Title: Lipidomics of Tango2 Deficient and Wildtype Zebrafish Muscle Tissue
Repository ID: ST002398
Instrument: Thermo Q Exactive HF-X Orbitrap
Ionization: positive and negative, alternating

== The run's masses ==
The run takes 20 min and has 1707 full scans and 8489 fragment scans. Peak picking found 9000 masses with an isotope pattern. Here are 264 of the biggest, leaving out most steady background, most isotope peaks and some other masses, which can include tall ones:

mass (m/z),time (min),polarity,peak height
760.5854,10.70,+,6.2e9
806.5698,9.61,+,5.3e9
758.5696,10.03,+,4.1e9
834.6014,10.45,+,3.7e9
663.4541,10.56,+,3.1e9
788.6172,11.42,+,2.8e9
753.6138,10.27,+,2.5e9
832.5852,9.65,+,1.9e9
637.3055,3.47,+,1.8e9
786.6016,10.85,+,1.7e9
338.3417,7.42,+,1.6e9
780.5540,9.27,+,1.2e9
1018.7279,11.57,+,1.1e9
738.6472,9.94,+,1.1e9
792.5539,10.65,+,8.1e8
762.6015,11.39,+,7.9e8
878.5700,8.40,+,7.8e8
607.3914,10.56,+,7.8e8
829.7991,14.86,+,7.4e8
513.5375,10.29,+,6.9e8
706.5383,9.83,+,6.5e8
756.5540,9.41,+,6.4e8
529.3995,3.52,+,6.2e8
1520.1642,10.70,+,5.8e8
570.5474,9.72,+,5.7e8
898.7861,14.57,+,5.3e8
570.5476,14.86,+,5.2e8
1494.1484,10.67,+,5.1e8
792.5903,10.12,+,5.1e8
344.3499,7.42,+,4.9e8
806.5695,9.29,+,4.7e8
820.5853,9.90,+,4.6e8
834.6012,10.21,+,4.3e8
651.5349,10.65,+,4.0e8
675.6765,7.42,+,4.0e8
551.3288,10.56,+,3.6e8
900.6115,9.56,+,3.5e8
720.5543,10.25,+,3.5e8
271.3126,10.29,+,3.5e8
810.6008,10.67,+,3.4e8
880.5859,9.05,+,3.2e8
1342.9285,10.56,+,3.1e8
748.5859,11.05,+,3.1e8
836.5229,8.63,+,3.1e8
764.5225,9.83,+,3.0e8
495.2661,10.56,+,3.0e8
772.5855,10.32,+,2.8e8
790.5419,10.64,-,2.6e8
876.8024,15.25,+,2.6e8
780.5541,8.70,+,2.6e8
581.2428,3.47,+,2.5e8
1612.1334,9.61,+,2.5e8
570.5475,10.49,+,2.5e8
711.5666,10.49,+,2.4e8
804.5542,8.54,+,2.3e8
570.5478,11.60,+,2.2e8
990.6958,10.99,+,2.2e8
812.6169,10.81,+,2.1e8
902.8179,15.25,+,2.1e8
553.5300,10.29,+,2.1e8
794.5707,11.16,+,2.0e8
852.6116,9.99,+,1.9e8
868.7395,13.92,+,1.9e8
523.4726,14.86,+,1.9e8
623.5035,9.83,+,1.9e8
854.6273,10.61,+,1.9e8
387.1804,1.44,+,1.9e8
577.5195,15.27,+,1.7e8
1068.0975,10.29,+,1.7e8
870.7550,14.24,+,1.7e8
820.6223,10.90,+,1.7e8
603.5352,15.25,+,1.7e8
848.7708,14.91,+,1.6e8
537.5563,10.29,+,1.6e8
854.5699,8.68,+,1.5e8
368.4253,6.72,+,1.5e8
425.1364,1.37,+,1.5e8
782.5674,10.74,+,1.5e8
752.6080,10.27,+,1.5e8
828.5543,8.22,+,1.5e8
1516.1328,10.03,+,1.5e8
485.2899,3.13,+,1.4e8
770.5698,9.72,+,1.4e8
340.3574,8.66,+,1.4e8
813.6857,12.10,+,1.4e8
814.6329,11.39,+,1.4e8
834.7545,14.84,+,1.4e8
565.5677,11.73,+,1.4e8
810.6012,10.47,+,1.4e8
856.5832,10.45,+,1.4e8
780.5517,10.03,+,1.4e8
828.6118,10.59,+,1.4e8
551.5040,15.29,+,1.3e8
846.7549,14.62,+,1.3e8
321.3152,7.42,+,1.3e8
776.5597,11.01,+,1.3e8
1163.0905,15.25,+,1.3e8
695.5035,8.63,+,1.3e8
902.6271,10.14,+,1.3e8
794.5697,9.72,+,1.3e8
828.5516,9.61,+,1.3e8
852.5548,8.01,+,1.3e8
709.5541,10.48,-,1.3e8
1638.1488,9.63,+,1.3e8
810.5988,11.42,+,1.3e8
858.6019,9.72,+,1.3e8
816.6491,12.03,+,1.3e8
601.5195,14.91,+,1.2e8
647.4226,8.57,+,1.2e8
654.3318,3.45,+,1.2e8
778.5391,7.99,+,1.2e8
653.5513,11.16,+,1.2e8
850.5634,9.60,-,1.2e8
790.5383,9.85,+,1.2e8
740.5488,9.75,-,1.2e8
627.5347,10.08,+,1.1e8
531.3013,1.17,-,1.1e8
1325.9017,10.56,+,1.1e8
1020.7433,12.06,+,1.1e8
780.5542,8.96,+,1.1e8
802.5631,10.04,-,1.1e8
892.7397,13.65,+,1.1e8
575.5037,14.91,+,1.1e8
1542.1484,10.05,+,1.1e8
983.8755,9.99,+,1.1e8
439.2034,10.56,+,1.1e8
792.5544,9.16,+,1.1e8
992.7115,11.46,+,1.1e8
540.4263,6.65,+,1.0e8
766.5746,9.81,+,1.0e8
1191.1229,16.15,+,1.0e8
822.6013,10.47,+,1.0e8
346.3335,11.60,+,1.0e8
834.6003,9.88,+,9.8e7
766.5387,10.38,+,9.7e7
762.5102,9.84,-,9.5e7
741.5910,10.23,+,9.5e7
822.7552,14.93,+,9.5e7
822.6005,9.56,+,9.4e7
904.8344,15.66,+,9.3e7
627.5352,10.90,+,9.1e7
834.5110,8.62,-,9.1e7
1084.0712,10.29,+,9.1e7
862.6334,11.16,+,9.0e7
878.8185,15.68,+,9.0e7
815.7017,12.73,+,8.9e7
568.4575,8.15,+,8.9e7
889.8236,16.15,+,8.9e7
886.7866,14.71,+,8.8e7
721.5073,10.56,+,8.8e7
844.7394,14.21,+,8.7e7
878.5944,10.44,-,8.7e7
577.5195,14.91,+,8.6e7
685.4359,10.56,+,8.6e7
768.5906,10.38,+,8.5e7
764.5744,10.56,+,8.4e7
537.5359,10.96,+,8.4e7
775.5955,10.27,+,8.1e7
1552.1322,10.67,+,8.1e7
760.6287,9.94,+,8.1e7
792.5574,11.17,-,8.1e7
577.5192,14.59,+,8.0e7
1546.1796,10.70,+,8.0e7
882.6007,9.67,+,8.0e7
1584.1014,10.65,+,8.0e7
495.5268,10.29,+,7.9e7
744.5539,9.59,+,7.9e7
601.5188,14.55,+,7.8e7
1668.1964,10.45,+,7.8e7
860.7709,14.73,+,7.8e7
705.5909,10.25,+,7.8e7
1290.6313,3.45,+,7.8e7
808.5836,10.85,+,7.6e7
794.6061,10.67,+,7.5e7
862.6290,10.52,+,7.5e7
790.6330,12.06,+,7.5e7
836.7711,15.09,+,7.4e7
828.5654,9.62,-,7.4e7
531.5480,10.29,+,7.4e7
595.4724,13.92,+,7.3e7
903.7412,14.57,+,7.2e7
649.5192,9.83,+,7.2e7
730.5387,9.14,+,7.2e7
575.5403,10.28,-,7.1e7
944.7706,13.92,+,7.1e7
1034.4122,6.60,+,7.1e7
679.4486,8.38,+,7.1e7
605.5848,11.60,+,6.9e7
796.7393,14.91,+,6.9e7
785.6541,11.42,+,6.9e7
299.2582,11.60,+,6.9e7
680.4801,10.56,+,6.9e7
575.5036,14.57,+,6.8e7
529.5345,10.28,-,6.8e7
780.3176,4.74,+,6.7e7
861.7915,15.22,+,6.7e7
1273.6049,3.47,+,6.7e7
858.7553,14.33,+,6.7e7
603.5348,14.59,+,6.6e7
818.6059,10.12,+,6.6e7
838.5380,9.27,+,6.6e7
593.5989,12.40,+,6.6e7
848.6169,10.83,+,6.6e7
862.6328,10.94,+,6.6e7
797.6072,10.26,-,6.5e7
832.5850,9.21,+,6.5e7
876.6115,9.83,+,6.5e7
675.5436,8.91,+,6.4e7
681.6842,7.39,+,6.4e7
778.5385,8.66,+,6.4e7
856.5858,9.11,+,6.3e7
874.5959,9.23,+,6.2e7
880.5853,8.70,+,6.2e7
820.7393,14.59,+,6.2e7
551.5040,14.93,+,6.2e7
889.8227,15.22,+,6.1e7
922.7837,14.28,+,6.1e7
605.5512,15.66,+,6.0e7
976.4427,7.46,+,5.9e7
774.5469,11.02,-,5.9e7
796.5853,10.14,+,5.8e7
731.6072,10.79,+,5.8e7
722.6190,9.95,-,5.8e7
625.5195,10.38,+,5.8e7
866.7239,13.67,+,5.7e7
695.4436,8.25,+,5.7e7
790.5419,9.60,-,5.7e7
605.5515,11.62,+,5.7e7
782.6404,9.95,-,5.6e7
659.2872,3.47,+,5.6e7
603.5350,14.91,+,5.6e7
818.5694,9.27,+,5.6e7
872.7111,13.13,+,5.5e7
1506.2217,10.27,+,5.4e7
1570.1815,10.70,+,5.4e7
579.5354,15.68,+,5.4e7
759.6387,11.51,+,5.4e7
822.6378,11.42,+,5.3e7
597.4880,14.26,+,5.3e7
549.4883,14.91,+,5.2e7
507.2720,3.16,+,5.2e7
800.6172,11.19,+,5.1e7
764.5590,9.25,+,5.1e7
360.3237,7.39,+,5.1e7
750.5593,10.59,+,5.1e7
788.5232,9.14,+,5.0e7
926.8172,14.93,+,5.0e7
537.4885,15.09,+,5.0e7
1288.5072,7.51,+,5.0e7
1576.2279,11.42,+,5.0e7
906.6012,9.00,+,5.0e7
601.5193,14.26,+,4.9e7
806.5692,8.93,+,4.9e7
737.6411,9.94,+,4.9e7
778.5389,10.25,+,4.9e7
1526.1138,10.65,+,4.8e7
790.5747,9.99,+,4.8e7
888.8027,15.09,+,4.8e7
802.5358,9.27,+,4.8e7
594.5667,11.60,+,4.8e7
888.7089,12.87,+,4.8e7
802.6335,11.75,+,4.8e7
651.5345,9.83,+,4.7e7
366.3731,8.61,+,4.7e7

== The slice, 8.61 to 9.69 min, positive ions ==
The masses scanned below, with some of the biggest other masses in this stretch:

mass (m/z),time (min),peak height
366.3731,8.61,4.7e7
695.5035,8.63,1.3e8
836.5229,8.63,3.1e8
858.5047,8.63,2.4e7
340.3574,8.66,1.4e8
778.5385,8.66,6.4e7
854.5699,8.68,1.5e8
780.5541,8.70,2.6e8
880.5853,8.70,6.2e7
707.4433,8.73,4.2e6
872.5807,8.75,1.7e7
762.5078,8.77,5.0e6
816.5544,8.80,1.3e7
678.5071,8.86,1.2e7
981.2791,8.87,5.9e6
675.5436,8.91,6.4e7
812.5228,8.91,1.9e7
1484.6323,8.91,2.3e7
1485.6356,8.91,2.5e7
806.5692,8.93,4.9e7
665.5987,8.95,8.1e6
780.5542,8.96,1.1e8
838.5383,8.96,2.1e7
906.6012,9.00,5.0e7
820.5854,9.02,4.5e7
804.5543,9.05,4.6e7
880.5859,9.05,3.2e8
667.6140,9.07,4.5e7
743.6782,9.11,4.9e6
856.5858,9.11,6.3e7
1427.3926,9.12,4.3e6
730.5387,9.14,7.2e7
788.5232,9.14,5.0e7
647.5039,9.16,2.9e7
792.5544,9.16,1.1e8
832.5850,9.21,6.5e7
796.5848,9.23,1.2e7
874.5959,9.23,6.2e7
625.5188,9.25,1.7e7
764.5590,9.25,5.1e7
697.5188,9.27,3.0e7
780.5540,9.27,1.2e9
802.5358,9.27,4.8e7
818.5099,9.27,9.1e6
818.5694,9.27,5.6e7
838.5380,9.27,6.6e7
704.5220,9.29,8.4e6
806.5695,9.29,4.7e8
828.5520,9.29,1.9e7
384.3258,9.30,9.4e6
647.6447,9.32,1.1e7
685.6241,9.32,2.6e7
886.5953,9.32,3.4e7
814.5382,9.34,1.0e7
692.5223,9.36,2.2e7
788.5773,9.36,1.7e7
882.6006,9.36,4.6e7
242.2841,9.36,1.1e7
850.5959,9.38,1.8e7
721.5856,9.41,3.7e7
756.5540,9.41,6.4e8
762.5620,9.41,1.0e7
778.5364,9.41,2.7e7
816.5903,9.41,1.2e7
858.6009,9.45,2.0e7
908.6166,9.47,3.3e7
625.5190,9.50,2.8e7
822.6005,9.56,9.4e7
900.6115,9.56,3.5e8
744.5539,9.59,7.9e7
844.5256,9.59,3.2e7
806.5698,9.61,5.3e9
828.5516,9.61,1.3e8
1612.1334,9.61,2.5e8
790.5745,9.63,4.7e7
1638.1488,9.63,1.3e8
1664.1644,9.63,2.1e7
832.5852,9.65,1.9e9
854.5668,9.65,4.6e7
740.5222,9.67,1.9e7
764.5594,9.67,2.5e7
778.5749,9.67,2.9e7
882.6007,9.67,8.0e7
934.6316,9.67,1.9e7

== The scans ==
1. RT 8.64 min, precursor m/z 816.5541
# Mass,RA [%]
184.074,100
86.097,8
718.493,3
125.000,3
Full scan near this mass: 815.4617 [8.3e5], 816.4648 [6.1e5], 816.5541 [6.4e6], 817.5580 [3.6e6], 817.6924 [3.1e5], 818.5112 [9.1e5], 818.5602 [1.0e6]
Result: Composition C45H80NNaO8P+; not identified further. This ion alone may not settle the call. Confidence 0.96.
Peak assignments:
- 86.097 C5H12N+

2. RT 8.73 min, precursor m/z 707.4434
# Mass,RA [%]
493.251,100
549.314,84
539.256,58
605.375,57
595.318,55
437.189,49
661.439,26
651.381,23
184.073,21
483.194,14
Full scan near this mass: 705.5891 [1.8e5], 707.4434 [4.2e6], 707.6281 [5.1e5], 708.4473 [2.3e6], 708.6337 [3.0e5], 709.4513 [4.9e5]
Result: Ion C42H60FN2O6+; neutral C42H59FN2O6, RDBE 14; structure open.
Peak assignments:
- 437.189 C25H26FN2O4+
- 483.194 C26H28FN2O6+
- 493.251 C29H34FN2O4+
- 539.256 C30H36FN2O6+
- 549.314 C33H42FN2O4+
- 595.318 C34H44FN2O6+
- 651.381 C38H52FN2O6+ (C4H8 lost)
- 661.439 C41H58FN2O4+ (CH2O2 lost)

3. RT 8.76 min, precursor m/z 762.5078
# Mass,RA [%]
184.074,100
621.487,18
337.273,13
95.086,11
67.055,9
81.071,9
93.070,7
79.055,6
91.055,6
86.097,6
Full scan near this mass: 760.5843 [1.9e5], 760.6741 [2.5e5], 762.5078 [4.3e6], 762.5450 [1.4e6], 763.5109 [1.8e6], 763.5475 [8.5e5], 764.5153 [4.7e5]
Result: Composition C43H73NO8P+; not identified further. Confidence 0.98. Class: Glycerophospholipids.
Peak assignments:
- 67.055 C5H7+
- 79.055 C6H7+
- 81.071 C6H9+
- 86.097 C5H12N+
- 91.055 C7H7+
- 93.070 C7H9+
- 95.086 C7H11+
- 184.074 C5H15NO4P+

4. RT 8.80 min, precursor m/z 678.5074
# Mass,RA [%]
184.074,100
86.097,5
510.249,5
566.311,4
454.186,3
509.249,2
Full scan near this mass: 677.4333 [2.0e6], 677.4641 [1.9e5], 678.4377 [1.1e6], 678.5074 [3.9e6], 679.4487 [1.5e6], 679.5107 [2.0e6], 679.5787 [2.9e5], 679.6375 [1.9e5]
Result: phosphatidylcholine; PC 28:0; C36H72NO8P; [M+H]+.
Peak assignments:
- 86.097 C5H12N+
- 184.074 C5H15NO4P+

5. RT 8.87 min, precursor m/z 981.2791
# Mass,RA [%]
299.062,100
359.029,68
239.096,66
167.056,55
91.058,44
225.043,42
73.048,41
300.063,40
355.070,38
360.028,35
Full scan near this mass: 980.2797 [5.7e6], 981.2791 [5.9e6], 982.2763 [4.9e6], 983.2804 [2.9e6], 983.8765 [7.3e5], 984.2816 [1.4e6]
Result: Not annotated.

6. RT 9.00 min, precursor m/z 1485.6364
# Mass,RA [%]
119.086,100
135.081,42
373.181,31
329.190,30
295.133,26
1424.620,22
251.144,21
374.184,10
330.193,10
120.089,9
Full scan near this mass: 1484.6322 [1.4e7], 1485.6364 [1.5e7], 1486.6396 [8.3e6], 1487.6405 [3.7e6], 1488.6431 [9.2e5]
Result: Fragments with one fitting formula: 135.081 C9H11O+, 119.086 C9H11+.

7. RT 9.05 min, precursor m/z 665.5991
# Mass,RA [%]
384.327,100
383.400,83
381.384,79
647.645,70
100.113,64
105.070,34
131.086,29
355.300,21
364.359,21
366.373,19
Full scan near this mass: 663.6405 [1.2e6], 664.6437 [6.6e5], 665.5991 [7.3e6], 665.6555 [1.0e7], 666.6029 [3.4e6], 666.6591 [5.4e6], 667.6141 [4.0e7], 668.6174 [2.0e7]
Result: Formula candidates: C44H77N2O2+ 0.56. Assuming C44H77N2O2+: assigned product ions: 384.327 C26H42NO+, 383.400 C24H51N2O+, 381.384 C24H49N2O+, 364.359 C24H46NO+, 355.300 C25H39O+, 131.086 C10H11+, 105.070 C8H9+, 100.113 C6H14N+. The spectrum may be mixed.

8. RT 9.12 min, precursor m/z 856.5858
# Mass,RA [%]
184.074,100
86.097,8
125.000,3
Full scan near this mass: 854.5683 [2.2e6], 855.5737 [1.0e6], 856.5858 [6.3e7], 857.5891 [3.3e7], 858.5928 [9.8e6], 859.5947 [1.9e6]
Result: [M+H]+ of PC 42:9, C50H82NO8P. Confidence 0.98.
Peak assignments:
- 86.097 C5H12N+
- 184.074 C5H15NO4P+

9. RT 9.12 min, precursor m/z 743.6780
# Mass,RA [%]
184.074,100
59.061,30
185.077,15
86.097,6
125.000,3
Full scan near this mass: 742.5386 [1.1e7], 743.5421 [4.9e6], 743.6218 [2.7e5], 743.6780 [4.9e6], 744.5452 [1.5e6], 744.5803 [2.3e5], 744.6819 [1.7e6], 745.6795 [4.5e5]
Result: Fragments with one fitting formula: 86.097 C5H12N+, 59.061 C2H7N2+. The spectrum may be mixed.

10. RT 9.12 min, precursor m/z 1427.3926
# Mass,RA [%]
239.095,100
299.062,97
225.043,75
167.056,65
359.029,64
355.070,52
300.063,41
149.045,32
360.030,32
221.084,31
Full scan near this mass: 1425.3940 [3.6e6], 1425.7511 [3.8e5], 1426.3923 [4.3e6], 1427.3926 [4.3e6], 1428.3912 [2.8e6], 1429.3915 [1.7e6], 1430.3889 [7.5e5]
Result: Reads as siloxane background ion. Confidence 0.95.

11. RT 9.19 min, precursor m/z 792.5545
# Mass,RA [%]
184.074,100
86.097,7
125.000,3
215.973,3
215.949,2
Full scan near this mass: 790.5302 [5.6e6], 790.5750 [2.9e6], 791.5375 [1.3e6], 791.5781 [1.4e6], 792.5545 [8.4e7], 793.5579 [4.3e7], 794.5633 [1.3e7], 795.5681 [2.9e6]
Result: Composition C45H79NO8P+; not identified further. Confidence 0.99. Class: Glycerophospholipids.
Peak assignments:
- 86.097 C5H12N+
- 184.074 C5H15NO4P+

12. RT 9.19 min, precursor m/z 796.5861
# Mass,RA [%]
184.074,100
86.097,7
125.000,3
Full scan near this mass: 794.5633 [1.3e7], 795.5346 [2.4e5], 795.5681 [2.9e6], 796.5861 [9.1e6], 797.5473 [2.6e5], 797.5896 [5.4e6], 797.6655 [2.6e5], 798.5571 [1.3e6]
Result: Composition C45H83NO8P+; not identified further. Confidence 1.00. Class: Glycerophospholipids.
Peak assignments:
- 86.097 C5H12N+
- 184.074 C5H15NO4P+

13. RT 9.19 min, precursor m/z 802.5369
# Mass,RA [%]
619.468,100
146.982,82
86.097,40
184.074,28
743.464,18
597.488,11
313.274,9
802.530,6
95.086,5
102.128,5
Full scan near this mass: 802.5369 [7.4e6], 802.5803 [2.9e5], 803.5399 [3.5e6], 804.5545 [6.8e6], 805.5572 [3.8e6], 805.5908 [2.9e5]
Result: Ion C44H78NNaO8P+, likely [M+Na]+ of C44H78NO8P; structure open. Confidence 0.94. Class: Glycerophospholipids.
Peak assignments:
- 86.097 C5H12N+
- 95.086 C7H11+
- 102.128 C6H16N+
- 146.982 C2H5NaO4P+
- 313.274 C19H37O3+
- 743.464 C41H69NaO8P+ (C3H9N lost)
- 802.530 precursor

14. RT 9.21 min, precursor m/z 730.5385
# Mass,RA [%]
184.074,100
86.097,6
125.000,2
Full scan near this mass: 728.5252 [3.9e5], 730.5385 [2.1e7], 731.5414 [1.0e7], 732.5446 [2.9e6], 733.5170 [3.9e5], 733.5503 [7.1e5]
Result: Composition C40H77NO8P+; not identified further. Confidence 1.00.
Peak assignments:
- 86.097 C5H12N+
- 184.074 C5H15NO4P+

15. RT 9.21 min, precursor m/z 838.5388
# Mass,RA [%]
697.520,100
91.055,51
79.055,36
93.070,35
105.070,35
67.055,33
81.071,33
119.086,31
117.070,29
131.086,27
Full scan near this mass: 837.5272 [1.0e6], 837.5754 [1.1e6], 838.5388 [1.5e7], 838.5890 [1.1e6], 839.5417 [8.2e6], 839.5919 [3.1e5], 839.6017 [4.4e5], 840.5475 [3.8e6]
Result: Composition C49H77NO8P+; not identified further. Confidence 0.92.
Peak assignments:
- 67.055 C5H7+
- 79.055 C6H7+
- 81.071 C6H9+
- 91.055 C7H7+
- 93.070 C7H9+
- 105.070 C8H9+
- 117.070 C9H9+
- 119.086 C9H11+
- 131.086 C10H11+

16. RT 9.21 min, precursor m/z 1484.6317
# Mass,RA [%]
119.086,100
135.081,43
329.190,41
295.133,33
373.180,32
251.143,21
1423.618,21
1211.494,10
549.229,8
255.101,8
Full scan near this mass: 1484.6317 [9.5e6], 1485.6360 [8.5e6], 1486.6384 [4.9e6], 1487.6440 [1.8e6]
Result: Fragments with one fitting formula: 135.081 C9H11O+, 119.086 C9H11+.

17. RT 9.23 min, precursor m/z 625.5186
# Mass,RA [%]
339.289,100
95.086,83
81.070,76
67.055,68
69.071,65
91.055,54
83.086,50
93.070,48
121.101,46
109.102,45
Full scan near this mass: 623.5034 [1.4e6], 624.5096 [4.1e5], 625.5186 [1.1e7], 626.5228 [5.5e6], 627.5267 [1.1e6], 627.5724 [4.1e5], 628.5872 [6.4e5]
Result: Composition C41H69O4+; not identified further. Confidence 0.99.
Peak assignments:
- 67.055 C5H7+
- 69.071 C5H9+
- 81.070 C6H9+
- 83.086 C6H11+
- 91.055 C7H7+
- 93.070 C7H9+
- 95.086 C7H11+
- 109.102 C8H13+
- 121.101 C9H13+

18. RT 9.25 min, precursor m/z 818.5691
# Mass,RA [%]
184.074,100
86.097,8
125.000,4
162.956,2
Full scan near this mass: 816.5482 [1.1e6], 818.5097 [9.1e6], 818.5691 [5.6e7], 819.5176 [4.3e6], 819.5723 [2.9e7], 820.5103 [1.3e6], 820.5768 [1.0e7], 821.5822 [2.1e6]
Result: Composition C47H81NO8P+; not identified further. Confidence 0.94. Class: Glycerophospholipids.
Peak assignments:
- 86.097 C5H12N+
- 184.074 C5H15NO4P+

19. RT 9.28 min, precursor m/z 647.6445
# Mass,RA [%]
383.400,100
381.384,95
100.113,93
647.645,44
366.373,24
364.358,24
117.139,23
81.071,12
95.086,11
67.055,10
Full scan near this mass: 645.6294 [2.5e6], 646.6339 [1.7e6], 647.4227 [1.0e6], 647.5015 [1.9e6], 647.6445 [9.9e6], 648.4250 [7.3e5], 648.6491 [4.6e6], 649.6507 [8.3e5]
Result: Ion C42H83N2O2+, likely [M+H]+ of C42H82N2O2; structure open. Confidence 0.92.
Possible structures for C42H82N2O2 [M+H]+ (probability):
- 0.20 CCCCCCCCC=CCCCCCCCC(=O)NCCCCC(C)NC(=O)CCCCCCCCCCCCCCCCC
- 0.13 CCCCCCCCC=CCCCCCCCC(=O)NCCCCCCNC(=O)CCCCCCCCCCCCCCCCC (in silico)
- 0.67 none of these
Peak assignments:
- 67.055 C5H7+
- 81.071 C6H9+
- 95.086 C7H11+
- 100.113 C6H14N+
- 117.139 C6H17N2+
- 364.358 C24H46NO+
- 366.373 C24H48NO+
- 381.384 C24H49N2O+
- 383.400 C24H51N2O+
- 647.645 precursor

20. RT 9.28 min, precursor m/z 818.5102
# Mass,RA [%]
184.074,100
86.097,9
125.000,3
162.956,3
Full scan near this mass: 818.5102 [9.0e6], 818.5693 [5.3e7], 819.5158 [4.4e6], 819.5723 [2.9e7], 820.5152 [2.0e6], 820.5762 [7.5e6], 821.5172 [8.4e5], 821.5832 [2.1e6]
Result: Elutes with scan 13, and the two masses fit one molecule, C44H78NO8P, as [M+Na]+ there and [M+K]+ here. Likely the lipid PC 36:5 (C44H78NO8P, [M+K]+). This ion alone may not settle the call. Confidence 0.89. The spectrum may be mixed.
Peak assignments:
- 86.097 C5H12N+

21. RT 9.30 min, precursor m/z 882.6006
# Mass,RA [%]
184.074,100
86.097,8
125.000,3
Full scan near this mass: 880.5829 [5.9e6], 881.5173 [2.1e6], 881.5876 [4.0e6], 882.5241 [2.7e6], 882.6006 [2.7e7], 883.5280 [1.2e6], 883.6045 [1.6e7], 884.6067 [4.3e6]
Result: Ion C52H85NO8P+, likely [M+H]+ of C52H84NO8P; structure open. Confidence 0.96. Class: Glycerophospholipids.
Peak assignments:
- 86.097 C5H12N+
- 184.074 C5H15NO4P+

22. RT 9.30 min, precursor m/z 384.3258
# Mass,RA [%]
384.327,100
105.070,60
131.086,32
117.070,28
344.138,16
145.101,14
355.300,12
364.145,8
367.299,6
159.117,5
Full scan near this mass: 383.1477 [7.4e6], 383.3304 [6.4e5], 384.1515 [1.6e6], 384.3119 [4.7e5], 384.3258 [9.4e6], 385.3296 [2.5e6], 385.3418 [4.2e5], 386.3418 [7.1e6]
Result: Best ion formula, uncertain: C26H42NO+. Confidence 0.76.
Peak assignments:
- 105.070 C8H9+
- 117.070 C9H9+
- 131.086 C10H11+
- 145.101 C11H13+
- 159.117 C12H15+
- 355.300 C25H39O+ (CH3N lost)
- 384.327 precursor

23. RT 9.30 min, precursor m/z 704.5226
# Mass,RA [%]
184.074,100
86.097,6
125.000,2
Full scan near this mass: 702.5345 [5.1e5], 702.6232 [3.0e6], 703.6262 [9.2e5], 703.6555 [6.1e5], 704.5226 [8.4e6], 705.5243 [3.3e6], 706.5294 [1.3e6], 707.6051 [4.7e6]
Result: [M+H]+ of PC 30:1, C38H74NO8P (rule-based lipid annotation). Only the total of carbons and double bonds is known.
Peak assignments:
- 86.097 C5H12N+
- 184.074 C5H15NO4P+

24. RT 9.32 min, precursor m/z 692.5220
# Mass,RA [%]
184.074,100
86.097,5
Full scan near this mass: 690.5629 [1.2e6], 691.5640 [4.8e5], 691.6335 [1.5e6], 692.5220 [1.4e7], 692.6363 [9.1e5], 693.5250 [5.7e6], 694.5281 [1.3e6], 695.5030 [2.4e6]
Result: [M+H]+ of PC 29:0, C37H74NO8P. Confidence 0.98.
Peak assignments:
- 86.097 C5H12N+
- 184.074 C5H15NO4P+

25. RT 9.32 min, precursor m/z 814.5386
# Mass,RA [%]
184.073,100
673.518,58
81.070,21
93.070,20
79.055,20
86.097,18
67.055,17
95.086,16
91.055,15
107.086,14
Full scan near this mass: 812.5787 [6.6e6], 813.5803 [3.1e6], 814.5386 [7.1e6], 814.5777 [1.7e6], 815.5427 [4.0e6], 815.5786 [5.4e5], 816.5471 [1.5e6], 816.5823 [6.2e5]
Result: Composition C47H77NO8P+; not identified further. Confidence 0.98. Class: Glycerophospholipids.
Peak assignments:
- 67.055 C5H7+
- 79.055 C6H7+
- 81.070 C6H9+
- 86.097 C5H12N+
- 91.055 C7H7+
- 93.070 C7H9+
- 95.086 C7H11+
- 107.086 C8H11+
- 184.073 C5H15NO4P+

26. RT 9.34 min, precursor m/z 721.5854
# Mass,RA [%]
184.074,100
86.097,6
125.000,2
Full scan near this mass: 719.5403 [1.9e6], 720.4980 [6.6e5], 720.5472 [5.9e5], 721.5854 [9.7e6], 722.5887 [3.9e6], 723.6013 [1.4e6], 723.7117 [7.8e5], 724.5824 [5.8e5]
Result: Formula candidates: C39H82N2O7P+ 0.74. If right, neutral C39H81N2O7P, [M+H]+. Assuming C39H82N2O7P+: peaks explained: 184.074 C5H15NO4P+, 86.097 C5H12N+.

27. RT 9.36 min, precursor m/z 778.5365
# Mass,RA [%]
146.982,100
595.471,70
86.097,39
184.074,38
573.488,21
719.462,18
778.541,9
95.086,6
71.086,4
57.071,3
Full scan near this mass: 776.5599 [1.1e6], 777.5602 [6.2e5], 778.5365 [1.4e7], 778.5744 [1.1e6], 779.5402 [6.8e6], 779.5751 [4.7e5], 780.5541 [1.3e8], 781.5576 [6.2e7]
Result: Ion C42H78NNaO8P+, likely [M+Na]+ of C42H78NO8P; structure open. Confidence 0.96. Class: Glycerophospholipids.
Peak assignments:
- 86.097 C5H12N+
- 95.086 C7H11+
- 146.982 C2H5NaO4P+
- 719.462 C39H69NaO8P+ (C3H9N lost)
- 778.541 precursor

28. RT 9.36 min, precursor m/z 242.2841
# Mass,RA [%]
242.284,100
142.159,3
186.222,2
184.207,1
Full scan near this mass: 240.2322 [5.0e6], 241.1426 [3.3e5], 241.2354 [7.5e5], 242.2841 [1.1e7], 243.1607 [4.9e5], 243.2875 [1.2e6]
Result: Tentatively Tetrabutylammonium, CCCC[N+](CCCC)(CCCC)CCCC (C16H36N, [M]+). Confidence 0.54.
Possible structures for C16H36N [M]+ (probability):
- 0.54 Tetrabutylammonium, CCCC[N+](CCCC)(CCCC)CCCC
- 0.46 none of these
Peak assignments:
- 142.159 C9H20N+
- 184.207 C12H26N+ (C4H10 lost)
- 186.222 C12H28N+ (C4H8 lost)
- 242.284 precursor

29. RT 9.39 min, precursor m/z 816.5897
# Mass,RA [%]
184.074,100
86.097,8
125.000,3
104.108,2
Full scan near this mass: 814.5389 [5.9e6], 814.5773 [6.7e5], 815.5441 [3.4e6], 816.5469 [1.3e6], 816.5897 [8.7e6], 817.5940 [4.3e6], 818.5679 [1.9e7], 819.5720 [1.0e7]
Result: ether phosphatidylcholine; PC O-40:8; C48H82NO7P; [M+H]+. Sum composition; the individual chains are not resolved.
Peak assignments:
- 86.097 C5H12N+
- 184.074 C5H15NO4P+

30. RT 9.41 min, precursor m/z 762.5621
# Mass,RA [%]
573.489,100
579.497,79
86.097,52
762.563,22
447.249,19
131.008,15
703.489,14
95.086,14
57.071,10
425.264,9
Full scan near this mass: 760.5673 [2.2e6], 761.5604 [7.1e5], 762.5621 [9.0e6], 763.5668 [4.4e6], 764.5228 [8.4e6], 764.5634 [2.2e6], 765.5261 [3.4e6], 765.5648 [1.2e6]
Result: Losses from the precursor: C3H9N to 703.489. Fragments with one fitting formula: 95.086 C7H11+, 86.097 C5H12N+, 57.071 C4H9+.

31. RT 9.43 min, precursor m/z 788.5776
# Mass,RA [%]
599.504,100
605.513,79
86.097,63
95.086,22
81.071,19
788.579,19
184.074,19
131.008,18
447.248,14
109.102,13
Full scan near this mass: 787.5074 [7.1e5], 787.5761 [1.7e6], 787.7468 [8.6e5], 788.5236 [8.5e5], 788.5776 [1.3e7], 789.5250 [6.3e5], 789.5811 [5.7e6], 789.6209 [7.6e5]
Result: Fragments with one fitting formula: 109.102 C8H13+, 95.086 C7H11+, 86.097 C5H12N+, 81.071 C6H9+.

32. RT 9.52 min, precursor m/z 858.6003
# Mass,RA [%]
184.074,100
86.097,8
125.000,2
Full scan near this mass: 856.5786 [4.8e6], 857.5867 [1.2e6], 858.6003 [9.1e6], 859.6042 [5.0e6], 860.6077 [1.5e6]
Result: phosphatidylcholine; PC 42:8; C50H84NO8P; [M+H]+.
Peak assignments:
- 86.097 C5H12N+
- 184.074 C5H15NO4P+

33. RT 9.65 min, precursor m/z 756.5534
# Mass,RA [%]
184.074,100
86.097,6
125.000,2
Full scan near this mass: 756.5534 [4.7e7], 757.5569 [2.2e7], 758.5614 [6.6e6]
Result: This mass peaks at the same time as that of scan 27, and together they fit one molecule, C42H78NO8P, as [M+Na]+ there and [M+H]+ here. phosphatidylcholine; PC 34:3; C42H78NO8P; [M+H]+.
Peak assignments:
- 86.097 C5H12N+
- 184.074 C5H15NO4P+

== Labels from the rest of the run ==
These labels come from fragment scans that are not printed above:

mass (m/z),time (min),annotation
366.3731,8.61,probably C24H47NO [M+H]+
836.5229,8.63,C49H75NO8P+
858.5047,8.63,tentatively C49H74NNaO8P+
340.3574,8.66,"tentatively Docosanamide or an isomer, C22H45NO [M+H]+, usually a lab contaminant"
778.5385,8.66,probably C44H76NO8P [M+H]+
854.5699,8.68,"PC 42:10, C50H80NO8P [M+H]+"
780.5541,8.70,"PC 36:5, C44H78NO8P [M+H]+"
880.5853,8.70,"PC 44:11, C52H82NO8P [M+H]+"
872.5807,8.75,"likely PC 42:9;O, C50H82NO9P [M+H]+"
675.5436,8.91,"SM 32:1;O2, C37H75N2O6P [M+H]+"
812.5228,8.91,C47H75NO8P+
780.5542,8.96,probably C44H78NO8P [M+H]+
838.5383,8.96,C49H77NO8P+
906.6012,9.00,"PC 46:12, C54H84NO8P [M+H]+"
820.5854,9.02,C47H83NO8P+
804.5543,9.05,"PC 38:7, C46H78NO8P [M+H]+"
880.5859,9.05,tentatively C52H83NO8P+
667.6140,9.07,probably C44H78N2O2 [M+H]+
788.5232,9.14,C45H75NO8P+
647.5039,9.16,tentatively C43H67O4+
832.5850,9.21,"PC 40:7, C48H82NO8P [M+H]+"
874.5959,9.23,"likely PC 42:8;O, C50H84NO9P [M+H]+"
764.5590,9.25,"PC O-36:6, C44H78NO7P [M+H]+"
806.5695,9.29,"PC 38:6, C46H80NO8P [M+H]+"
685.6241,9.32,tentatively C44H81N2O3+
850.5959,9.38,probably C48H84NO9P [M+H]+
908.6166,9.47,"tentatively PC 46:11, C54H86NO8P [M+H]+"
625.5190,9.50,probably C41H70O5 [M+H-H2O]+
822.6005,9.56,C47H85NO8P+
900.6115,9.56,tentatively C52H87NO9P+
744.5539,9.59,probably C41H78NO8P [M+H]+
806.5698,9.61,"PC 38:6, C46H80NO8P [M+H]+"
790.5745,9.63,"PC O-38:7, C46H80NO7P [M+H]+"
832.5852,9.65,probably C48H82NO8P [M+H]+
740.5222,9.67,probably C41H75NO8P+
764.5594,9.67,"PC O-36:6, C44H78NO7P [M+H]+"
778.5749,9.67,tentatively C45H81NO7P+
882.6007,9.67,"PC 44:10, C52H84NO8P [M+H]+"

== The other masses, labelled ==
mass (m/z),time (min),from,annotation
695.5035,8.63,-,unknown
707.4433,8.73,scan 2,C42H60FN2O6+
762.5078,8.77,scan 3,C43H73NO8P+
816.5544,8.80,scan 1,probably C45H80NNaO8P+
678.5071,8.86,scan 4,"PC 28:0, C36H72NO8P [M+H]+"
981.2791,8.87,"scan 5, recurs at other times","unknown (perhaps background, or a peak's tail)"
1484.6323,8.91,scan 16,unknown
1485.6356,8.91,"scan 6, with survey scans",probably an isotope peak of 1484.6323
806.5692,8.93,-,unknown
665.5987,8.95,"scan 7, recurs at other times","unknown (perhaps background, or a peak's tail)"
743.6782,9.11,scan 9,unknown
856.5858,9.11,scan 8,"PC 42:9, C50H82NO8P [M+H]+"
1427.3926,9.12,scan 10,probably a siloxane background ion
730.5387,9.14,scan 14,C40H77NO8P+
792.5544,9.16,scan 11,C45H79NO8P+
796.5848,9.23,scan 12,C45H83NO8P+
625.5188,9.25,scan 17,C41H69O4+
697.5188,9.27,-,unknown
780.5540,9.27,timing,probably [M+H]+ of the molecule that gives 818.5099 (likely PC 36:5)
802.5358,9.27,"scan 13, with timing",probably [M+Na]+ of the molecule that gives 818.5099 (likely PC 36:5)
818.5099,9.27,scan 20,"likely PC 36:5, C44H78NO8P [M+K]+ (the spectrum may be mixed)"
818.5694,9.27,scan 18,C47H81NO8P+
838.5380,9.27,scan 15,C49H77NO8P+
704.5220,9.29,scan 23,"PC 30:1, C38H74NO8P [M+H]+"
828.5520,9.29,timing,probably [M+Na]+ of the molecule that gives 806.5695 (PC 38:6)
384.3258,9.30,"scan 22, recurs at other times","tentatively C26H42NO+ (perhaps background, or a peak's tail)"
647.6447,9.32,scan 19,probably C42H82N2O2 [M+H]+
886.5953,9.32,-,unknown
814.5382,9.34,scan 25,C47H77NO8P+
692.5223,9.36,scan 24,"PC 29:0, C37H74NO8P [M+H]+"
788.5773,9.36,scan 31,unknown
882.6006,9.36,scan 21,probably C52H84NO8P [M+H]+
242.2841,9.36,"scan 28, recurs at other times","tentatively Tetrabutylammonium, C16H36N [M]+, usually a lab contaminant (perhaps background, or a peak's tail)"
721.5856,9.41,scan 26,unknown
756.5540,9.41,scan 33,"PC 34:3, C42H78NO8P [M+H]+"
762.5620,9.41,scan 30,unknown
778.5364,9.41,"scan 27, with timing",probably [M+Na]+ of the molecule that gives 756.5540 (PC 34:3)
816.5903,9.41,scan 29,"PC O-40:8, C48H82NO7P [M+H]+"
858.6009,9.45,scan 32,"PC 42:8, C50H84NO8P [M+H]+"
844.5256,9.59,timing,probably [M+K]+ of the molecule that gives 806.5698 (PC 38:6)
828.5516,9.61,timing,probably [M+Na]+ of the molecule that gives 806.5698 (PC 38:6)
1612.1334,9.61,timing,probably [2M+H]+ of the molecule that gives 806.5698 (PC 38:6)
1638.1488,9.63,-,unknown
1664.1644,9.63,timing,probably [2M+H]+ of the molecule that gives 832.5852 (C48H82NO8P)
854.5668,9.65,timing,probably [M+Na]+ of the molecule that gives 832.5852 (C48H82NO8P)
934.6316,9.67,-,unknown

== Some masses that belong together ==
- At 9.27 min, 3 masses probably come from one molecule, likely PC 36:5 (C44H78NO8P): 818.5099 [M+K]+, 780.5540 [M+H]+ and 802.5358 [M+Na]+.
- At 9.29 min, 2 masses probably come from one molecule, PC 38:6 (C46H80NO8P): 806.5695 [M+H]+ and 828.5520 [M+Na]+.
- At 9.41 min, 2 masses probably come from one molecule, PC 34:3 (C42H78NO8P): 756.5540 [M+H]+ and 778.5364 [M+Na]+.
- At 9.61 min, 4 masses probably come from one molecule, PC 38:6 (C46H80NO8P): 806.5698 [M+H]+, 828.5516 [M+Na]+, 844.5256 [M+K]+ and 1612.1334 [2M+H]+.
- At 9.65 min, 3 masses probably come from one molecule, C48H82NO8P: 832.5852 [M+H]+, 854.5668 [M+Na]+ and 1664.1644 [2M+H]+.